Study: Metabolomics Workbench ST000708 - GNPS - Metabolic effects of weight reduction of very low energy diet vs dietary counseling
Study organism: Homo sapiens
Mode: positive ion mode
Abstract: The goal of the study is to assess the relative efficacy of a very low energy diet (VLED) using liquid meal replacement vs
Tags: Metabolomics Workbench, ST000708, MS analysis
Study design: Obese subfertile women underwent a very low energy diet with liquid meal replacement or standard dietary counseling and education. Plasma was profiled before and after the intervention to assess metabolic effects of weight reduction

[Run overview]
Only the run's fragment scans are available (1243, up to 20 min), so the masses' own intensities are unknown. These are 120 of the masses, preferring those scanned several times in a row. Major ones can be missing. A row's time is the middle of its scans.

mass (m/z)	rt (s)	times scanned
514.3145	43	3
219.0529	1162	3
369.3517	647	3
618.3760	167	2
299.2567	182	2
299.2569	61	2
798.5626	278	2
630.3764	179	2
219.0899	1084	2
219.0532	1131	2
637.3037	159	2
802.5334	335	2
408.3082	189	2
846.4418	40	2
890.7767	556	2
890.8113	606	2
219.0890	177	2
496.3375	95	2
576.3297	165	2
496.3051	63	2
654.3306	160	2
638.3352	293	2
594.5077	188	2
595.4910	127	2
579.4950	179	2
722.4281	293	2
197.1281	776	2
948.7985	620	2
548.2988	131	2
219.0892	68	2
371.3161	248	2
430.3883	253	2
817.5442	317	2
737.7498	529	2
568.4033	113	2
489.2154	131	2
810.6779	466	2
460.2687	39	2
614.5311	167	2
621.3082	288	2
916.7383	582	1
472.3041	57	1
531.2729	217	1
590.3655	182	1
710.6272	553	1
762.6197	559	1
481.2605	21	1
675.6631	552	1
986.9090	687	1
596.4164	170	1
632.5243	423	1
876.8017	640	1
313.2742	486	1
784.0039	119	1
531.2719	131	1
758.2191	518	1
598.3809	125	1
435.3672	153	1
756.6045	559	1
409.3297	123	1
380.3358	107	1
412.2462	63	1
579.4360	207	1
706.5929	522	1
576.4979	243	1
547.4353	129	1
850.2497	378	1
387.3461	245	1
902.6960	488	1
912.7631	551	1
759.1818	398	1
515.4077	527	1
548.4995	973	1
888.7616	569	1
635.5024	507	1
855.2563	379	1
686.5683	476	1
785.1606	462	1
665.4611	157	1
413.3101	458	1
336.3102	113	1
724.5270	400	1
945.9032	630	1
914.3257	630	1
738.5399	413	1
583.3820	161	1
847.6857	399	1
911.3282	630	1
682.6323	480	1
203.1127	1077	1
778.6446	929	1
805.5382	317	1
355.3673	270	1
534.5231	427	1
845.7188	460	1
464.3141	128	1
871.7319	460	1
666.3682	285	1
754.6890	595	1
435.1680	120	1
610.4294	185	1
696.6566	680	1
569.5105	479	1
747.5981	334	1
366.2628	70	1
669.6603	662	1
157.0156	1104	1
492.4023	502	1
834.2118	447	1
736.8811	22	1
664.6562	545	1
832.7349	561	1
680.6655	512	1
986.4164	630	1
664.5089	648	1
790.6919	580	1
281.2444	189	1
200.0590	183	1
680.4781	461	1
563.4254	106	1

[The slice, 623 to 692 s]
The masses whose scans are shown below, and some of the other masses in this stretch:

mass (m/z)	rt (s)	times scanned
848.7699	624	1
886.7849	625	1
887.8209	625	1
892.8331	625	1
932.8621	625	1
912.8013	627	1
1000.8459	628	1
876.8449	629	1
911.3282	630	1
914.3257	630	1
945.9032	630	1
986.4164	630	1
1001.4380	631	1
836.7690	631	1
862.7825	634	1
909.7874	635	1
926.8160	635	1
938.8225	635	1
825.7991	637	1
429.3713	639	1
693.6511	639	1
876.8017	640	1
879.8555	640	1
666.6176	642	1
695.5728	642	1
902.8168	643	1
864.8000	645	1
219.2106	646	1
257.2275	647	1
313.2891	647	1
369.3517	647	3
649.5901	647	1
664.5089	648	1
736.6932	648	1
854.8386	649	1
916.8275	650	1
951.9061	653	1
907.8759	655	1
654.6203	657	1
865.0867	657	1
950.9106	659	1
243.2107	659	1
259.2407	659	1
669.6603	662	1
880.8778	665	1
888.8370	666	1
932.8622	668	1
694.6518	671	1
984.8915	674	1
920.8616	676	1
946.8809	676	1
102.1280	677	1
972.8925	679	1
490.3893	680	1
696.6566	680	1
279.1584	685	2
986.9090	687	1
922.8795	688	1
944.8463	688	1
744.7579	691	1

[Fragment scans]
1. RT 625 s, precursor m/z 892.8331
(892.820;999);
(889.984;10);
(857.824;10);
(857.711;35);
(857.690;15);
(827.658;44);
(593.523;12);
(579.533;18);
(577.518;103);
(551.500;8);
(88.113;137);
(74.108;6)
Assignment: Ion formula C56H110NO6+; adduct and structure open. Estimated probability 0.93.
Peaks: 577.518 C37H69O4+; 579.533 C37H71O4+

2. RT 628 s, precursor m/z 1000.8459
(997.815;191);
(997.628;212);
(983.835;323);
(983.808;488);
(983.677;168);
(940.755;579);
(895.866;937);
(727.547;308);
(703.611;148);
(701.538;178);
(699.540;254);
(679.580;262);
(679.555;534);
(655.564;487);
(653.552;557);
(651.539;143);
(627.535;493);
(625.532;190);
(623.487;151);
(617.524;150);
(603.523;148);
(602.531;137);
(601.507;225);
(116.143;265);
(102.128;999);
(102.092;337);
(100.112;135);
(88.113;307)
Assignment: Best ion formula, uncertain: C60H115NNaO8+. This ion alone may not settle the call. Estimated probability 0.63.
Peaks: 88.113 C5H14N+; 100.112 C6H14N+; 102.092 C5H12NO+; 102.128 C6H16N+; 116.143 C7H18N+; 601.507 C35H69O7+; 602.531 C39H70O4+•; 627.535 C39H72NaO4+; 653.552 C41H74NaO4+; 655.564 C41H76NaO4+; 679.555 C41H75O7+; 679.580 C41H77NO6+•; 701.538 C41H74NaO7+; 703.611 C41H83O8+; 895.866 C57H115O6+

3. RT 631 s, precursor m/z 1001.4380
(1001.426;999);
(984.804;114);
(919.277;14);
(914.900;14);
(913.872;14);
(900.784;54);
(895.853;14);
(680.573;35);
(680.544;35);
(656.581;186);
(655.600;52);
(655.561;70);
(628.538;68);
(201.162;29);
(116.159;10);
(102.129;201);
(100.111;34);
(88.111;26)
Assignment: Low-mass fragments fit 102.129 C6H16N+, 100.111 C6H14N+.

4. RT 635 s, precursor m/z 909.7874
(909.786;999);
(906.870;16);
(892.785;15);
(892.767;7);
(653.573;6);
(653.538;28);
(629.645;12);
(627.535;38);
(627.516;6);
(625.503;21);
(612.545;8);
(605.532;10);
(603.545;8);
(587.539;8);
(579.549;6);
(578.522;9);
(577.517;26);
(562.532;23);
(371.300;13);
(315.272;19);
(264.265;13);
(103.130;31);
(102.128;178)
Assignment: Best ion formula, uncertain: C59H105O6+.

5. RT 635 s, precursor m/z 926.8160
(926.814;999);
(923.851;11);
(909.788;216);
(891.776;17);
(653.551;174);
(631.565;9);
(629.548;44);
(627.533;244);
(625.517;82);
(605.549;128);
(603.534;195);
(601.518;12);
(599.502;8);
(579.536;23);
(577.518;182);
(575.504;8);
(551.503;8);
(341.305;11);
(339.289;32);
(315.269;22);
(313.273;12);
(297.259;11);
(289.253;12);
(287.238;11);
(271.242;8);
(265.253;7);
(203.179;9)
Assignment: Lipid: TG 56:5 (C59H104O6, [M+NH4]+).
Peaks: 287.238 C20H31O+; 289.253 C20H33O+; 297.259 C22H33+; 313.273 C19H37O3+; 315.269 C22H35O+; 339.289 C21H39O3+; 341.305 C21H41O3+; 577.518 C37H69O4+; 579.536 C37H71O4+; 601.518 C39H69O4+; 603.534 C39H71O4+; 605.549 C39H73O4+; 625.517 C41H69O4+; 627.533 C41H71O4+; 629.548 C41H73O4+; 653.551 C43H73O4+; 891.776 C59H103O5+ loss of H2O + NH3; 909.788 C59H105O6+ loss of NH3; 926.814 precursor

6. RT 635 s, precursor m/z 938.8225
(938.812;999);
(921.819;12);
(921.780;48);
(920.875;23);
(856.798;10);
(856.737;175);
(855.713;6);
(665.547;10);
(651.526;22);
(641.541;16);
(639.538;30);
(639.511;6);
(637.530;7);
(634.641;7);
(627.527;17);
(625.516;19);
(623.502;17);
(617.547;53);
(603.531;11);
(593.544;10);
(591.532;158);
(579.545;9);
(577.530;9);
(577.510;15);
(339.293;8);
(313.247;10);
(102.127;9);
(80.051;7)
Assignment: Ion formula C60H108NO6+; adduct and structure open. Estimated probability 0.99.
Peaks: 591.532 C38H71O4+; 623.502 C41H67O4+; 625.516 C41H69O4+; 639.538 C42H71O4+; 651.526 C42H69NO4+•; 665.547 C44H73O4+; 856.737 C54H98NO6+ loss of C6H10; 938.812 precursor

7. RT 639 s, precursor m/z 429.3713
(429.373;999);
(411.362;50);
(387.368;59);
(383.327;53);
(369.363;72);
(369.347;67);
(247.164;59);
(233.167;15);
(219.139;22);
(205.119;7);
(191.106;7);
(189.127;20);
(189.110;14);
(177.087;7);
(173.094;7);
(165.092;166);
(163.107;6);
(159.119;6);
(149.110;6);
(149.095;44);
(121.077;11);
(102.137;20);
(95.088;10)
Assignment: Best ion formula, uncertain: C29H49O2+.

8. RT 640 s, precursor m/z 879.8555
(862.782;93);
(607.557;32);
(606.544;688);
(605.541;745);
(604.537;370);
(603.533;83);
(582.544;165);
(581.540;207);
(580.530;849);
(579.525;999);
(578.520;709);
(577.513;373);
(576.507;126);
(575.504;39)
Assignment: Best ion formula, uncertain: C56H112NO5+. What was isolated is the M+1 isotope of that ion.

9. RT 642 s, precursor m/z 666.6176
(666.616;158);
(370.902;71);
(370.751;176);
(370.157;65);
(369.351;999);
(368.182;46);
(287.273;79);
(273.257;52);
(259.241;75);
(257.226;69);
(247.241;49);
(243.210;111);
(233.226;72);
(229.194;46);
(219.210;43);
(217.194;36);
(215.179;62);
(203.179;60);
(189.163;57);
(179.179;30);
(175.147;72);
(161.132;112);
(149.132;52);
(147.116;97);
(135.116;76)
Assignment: cholesteryl ester; CE 18:2; C45H76O2; [M+NH4]+.
Peaks: 135.116 C10H15+; 147.116 C11H15+; 149.132 C11H17+; 161.132 C12H17+; 175.147 C13H19+; 189.163 C14H21+; 203.179 C15H23+; 215.179 C16H23+; 219.210 C16H27+; 229.194 C17H25+; 233.226 C17H29+; 243.210 C18H27+; 247.241 C18H31+; 257.226 C19H29+; 259.241 C19H31+; 273.257 C20H33+; 287.273 C21H35+; 369.351 C27H45+; 666.616 precursor

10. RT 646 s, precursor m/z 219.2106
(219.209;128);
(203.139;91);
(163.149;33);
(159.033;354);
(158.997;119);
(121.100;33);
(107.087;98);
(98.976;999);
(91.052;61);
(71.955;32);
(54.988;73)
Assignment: Best ion formula, uncertain: C16H27+. A better scan would help confirm this. Much of the strong signal is not assigned to this ion.

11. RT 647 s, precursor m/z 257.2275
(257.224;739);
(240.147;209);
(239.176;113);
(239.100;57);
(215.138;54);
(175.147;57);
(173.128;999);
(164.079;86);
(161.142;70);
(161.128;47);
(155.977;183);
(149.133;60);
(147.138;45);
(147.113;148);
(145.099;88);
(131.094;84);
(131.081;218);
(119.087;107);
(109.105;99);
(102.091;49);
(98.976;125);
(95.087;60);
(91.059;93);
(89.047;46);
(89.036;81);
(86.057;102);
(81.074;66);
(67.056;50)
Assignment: Low-mass fragments fit 149.133 C11H17+.

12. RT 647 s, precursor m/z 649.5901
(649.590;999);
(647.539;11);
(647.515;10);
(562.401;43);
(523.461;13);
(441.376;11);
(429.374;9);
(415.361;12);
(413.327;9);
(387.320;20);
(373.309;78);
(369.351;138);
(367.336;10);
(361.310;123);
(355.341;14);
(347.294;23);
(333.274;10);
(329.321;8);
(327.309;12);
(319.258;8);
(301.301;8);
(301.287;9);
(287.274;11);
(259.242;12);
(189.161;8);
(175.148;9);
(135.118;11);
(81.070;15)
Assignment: A weak lead: CE 18:2, C45H76O2, [M+H]+. Estimated probability 0.55.
Peaks: 81.070 C6H9+; 135.118 C10H15+; 175.148 C13H19+; 259.242 C19H31+; 287.274 C21H35+; 329.321 C24H41+; 347.294 C23H39O2+; 361.310 C24H41O2+; 367.336 C27H43+; 369.351 C27H45+; 373.309 C25H41O2+; 429.374 C29H49O2+; 649.590 precursor

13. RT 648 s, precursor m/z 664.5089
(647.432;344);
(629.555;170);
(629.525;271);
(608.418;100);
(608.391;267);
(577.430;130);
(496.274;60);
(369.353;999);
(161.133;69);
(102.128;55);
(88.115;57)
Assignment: Low-mass fragments fit 161.133 C12H17+, 102.128 C6H16N+.

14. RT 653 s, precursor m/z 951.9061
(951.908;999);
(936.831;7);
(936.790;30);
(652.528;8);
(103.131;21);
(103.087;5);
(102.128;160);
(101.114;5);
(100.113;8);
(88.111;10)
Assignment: Low-mass fragments fit 102.128 C6H16N+, 88.111 C5H14N+.

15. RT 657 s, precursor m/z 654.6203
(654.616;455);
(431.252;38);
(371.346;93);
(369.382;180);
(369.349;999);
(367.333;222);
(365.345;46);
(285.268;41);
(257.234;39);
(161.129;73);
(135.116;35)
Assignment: Level 3: CE 17:1 | C44H76O2 | [M+NH4]+.

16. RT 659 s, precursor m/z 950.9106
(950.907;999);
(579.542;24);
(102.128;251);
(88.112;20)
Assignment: Best ion formula, uncertain: C60H120NO6+. Estimated probability 0.81.

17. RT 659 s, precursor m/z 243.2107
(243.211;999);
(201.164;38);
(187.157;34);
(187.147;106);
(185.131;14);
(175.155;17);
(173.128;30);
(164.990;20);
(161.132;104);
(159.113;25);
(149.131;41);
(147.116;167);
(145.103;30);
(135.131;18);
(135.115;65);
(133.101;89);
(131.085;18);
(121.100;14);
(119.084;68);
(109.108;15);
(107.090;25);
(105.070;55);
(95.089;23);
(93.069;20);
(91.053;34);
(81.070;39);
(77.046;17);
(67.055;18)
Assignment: Ion formula C18H27+; adduct and structure open. A better scan would help confirm this. Estimated probability 0.95.
Peaks: 67.055 C5H7+; 81.070 C6H9+; 91.053 C7H7+; 105.070 C8H9+; 131.085 C10H11+; 133.101 C10H13+; 147.116 C11H15+ loss of C7H12; 161.132 C12H17+ loss of C6H10; 201.164 C15H21+ loss of C3H6; 243.211 precursor

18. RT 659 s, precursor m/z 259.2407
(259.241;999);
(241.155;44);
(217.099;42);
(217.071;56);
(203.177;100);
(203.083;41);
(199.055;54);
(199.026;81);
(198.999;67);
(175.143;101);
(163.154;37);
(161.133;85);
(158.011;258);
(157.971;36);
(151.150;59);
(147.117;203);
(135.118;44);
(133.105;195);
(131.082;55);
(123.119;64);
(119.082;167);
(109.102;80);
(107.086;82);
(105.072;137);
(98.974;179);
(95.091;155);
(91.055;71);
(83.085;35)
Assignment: Best ion formula, uncertain: C19H31+.

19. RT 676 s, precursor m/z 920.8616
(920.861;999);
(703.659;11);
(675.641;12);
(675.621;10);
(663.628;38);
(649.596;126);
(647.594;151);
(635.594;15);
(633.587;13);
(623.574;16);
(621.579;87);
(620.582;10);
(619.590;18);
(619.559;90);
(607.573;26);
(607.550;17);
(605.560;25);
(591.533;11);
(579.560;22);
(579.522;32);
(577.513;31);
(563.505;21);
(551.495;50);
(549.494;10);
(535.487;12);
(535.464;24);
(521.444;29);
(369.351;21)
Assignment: Precursor ion composition C58H114NO6+; no structure assigned.
Peaks: 369.351 C27H45+; 521.444 C32H59NO4+•; 563.505 C36H67O4+; 591.533 C38H71O4+; 621.579 C40H77O4+; 647.594 C42H79O4+; 663.628 C43H83O4+; 703.659 C46H87O4+; 920.861 precursor

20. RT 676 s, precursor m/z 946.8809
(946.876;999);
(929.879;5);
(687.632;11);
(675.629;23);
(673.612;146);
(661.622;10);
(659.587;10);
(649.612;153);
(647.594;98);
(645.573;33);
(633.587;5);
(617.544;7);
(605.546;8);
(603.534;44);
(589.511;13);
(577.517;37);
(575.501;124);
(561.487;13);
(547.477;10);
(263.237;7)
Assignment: Ion formula C60H116NO6+; adduct and structure open. Estimated probability 1.00.
Peaks: 263.237 C18H31O+; 561.487 C36H65O4+; 575.501 C37H67O4+; 577.517 C37H69O4+; 603.534 C39H71O4+; 645.573 C41H75NO4+•; 649.612 C42H81O4+; 673.612 C44H81O4+; 675.629 C44H83O4+; 687.632 C45H83O4+; 946.876 precursor

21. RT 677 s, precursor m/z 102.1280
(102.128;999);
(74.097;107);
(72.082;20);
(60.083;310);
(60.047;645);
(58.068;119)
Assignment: Likely formula C6H15N ([M+H]+, ion C6H16N+).

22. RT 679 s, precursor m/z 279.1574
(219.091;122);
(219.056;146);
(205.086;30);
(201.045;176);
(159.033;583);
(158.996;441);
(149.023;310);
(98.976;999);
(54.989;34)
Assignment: Probably not a sample metabolite as such: calcium adduct ion, CaC10H27N2O4+. Estimated probability 0.73.

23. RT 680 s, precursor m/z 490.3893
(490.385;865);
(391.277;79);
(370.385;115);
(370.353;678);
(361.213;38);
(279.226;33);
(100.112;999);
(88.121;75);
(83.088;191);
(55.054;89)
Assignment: Low-mass fragments fit 100.112 C6H14N+, 55.054 C4H7+.

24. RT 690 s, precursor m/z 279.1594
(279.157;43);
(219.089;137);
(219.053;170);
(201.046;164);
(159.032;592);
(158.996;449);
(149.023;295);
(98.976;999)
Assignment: Probably not a sample metabolite as such: calcium adduct ion, CaC10H27N2O4+. Estimated probability 0.73.

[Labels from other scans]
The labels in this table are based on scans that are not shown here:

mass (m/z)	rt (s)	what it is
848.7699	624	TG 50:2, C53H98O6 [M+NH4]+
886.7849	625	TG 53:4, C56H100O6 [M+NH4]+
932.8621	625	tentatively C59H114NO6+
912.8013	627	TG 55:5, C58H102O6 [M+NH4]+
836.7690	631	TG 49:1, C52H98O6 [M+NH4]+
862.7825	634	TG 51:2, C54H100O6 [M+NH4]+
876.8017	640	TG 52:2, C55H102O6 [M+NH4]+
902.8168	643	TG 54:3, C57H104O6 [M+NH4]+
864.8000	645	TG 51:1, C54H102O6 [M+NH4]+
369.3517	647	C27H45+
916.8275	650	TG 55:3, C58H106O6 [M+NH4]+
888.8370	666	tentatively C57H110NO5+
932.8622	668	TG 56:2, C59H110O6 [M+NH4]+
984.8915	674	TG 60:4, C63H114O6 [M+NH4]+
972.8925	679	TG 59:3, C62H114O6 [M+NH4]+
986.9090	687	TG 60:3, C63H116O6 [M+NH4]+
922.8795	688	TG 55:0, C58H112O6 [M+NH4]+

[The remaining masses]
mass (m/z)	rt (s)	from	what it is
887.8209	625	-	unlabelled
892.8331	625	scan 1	C56H110NO6+
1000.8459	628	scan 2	tentatively C60H115NNaO8+
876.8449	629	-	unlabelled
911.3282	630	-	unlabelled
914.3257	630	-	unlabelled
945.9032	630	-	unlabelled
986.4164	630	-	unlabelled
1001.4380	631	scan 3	unlabelled
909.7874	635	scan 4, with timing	probably [M+H]+ of the molecule that gives 926.8160 (TG 56:5)
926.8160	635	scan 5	TG 56:5, C59H104O6 [M+NH4]+
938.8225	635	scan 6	C60H108NO6+
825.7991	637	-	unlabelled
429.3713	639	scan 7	tentatively C29H49O2+
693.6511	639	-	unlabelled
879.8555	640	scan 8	perhaps an isotope peak of C56H112NO5+
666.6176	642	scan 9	CE 18:2, C45H76O2 [M+NH4]+
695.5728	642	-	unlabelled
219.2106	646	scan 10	tentatively C16H27+ (the spectrum may be mixed)
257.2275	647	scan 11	unlabelled
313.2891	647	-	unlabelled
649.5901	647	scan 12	tentatively CE 18:2, C45H76O2 [M+H]+
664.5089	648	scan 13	unlabelled
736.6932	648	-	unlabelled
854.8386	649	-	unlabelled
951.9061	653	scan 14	unlabelled
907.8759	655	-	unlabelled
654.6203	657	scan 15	CE 17:1, C44H76O2 [M+NH4]+
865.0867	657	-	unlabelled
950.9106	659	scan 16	tentatively C60H120NO6+
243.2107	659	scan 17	probably C18H27+
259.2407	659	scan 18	tentatively C19H31+
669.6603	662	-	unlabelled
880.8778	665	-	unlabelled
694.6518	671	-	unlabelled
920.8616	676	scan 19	C58H114NO6+
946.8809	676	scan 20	C60H116NO6+
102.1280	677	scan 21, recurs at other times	probably C6H15N [M+H]+ (perhaps background, or a peak's tail)
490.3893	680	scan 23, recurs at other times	unlabelled (perhaps background, or a peak's tail)
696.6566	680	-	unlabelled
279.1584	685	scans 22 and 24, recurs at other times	probably a calcium adduct ion (perhaps background, or a peak's tail)
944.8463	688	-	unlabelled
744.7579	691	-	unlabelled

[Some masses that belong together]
- At 635 s, 2 masses probably come from one molecule, TG 56:5 (C59H104O6): 926.8160 [M+NH4]+ and 909.7874 [M+H]+.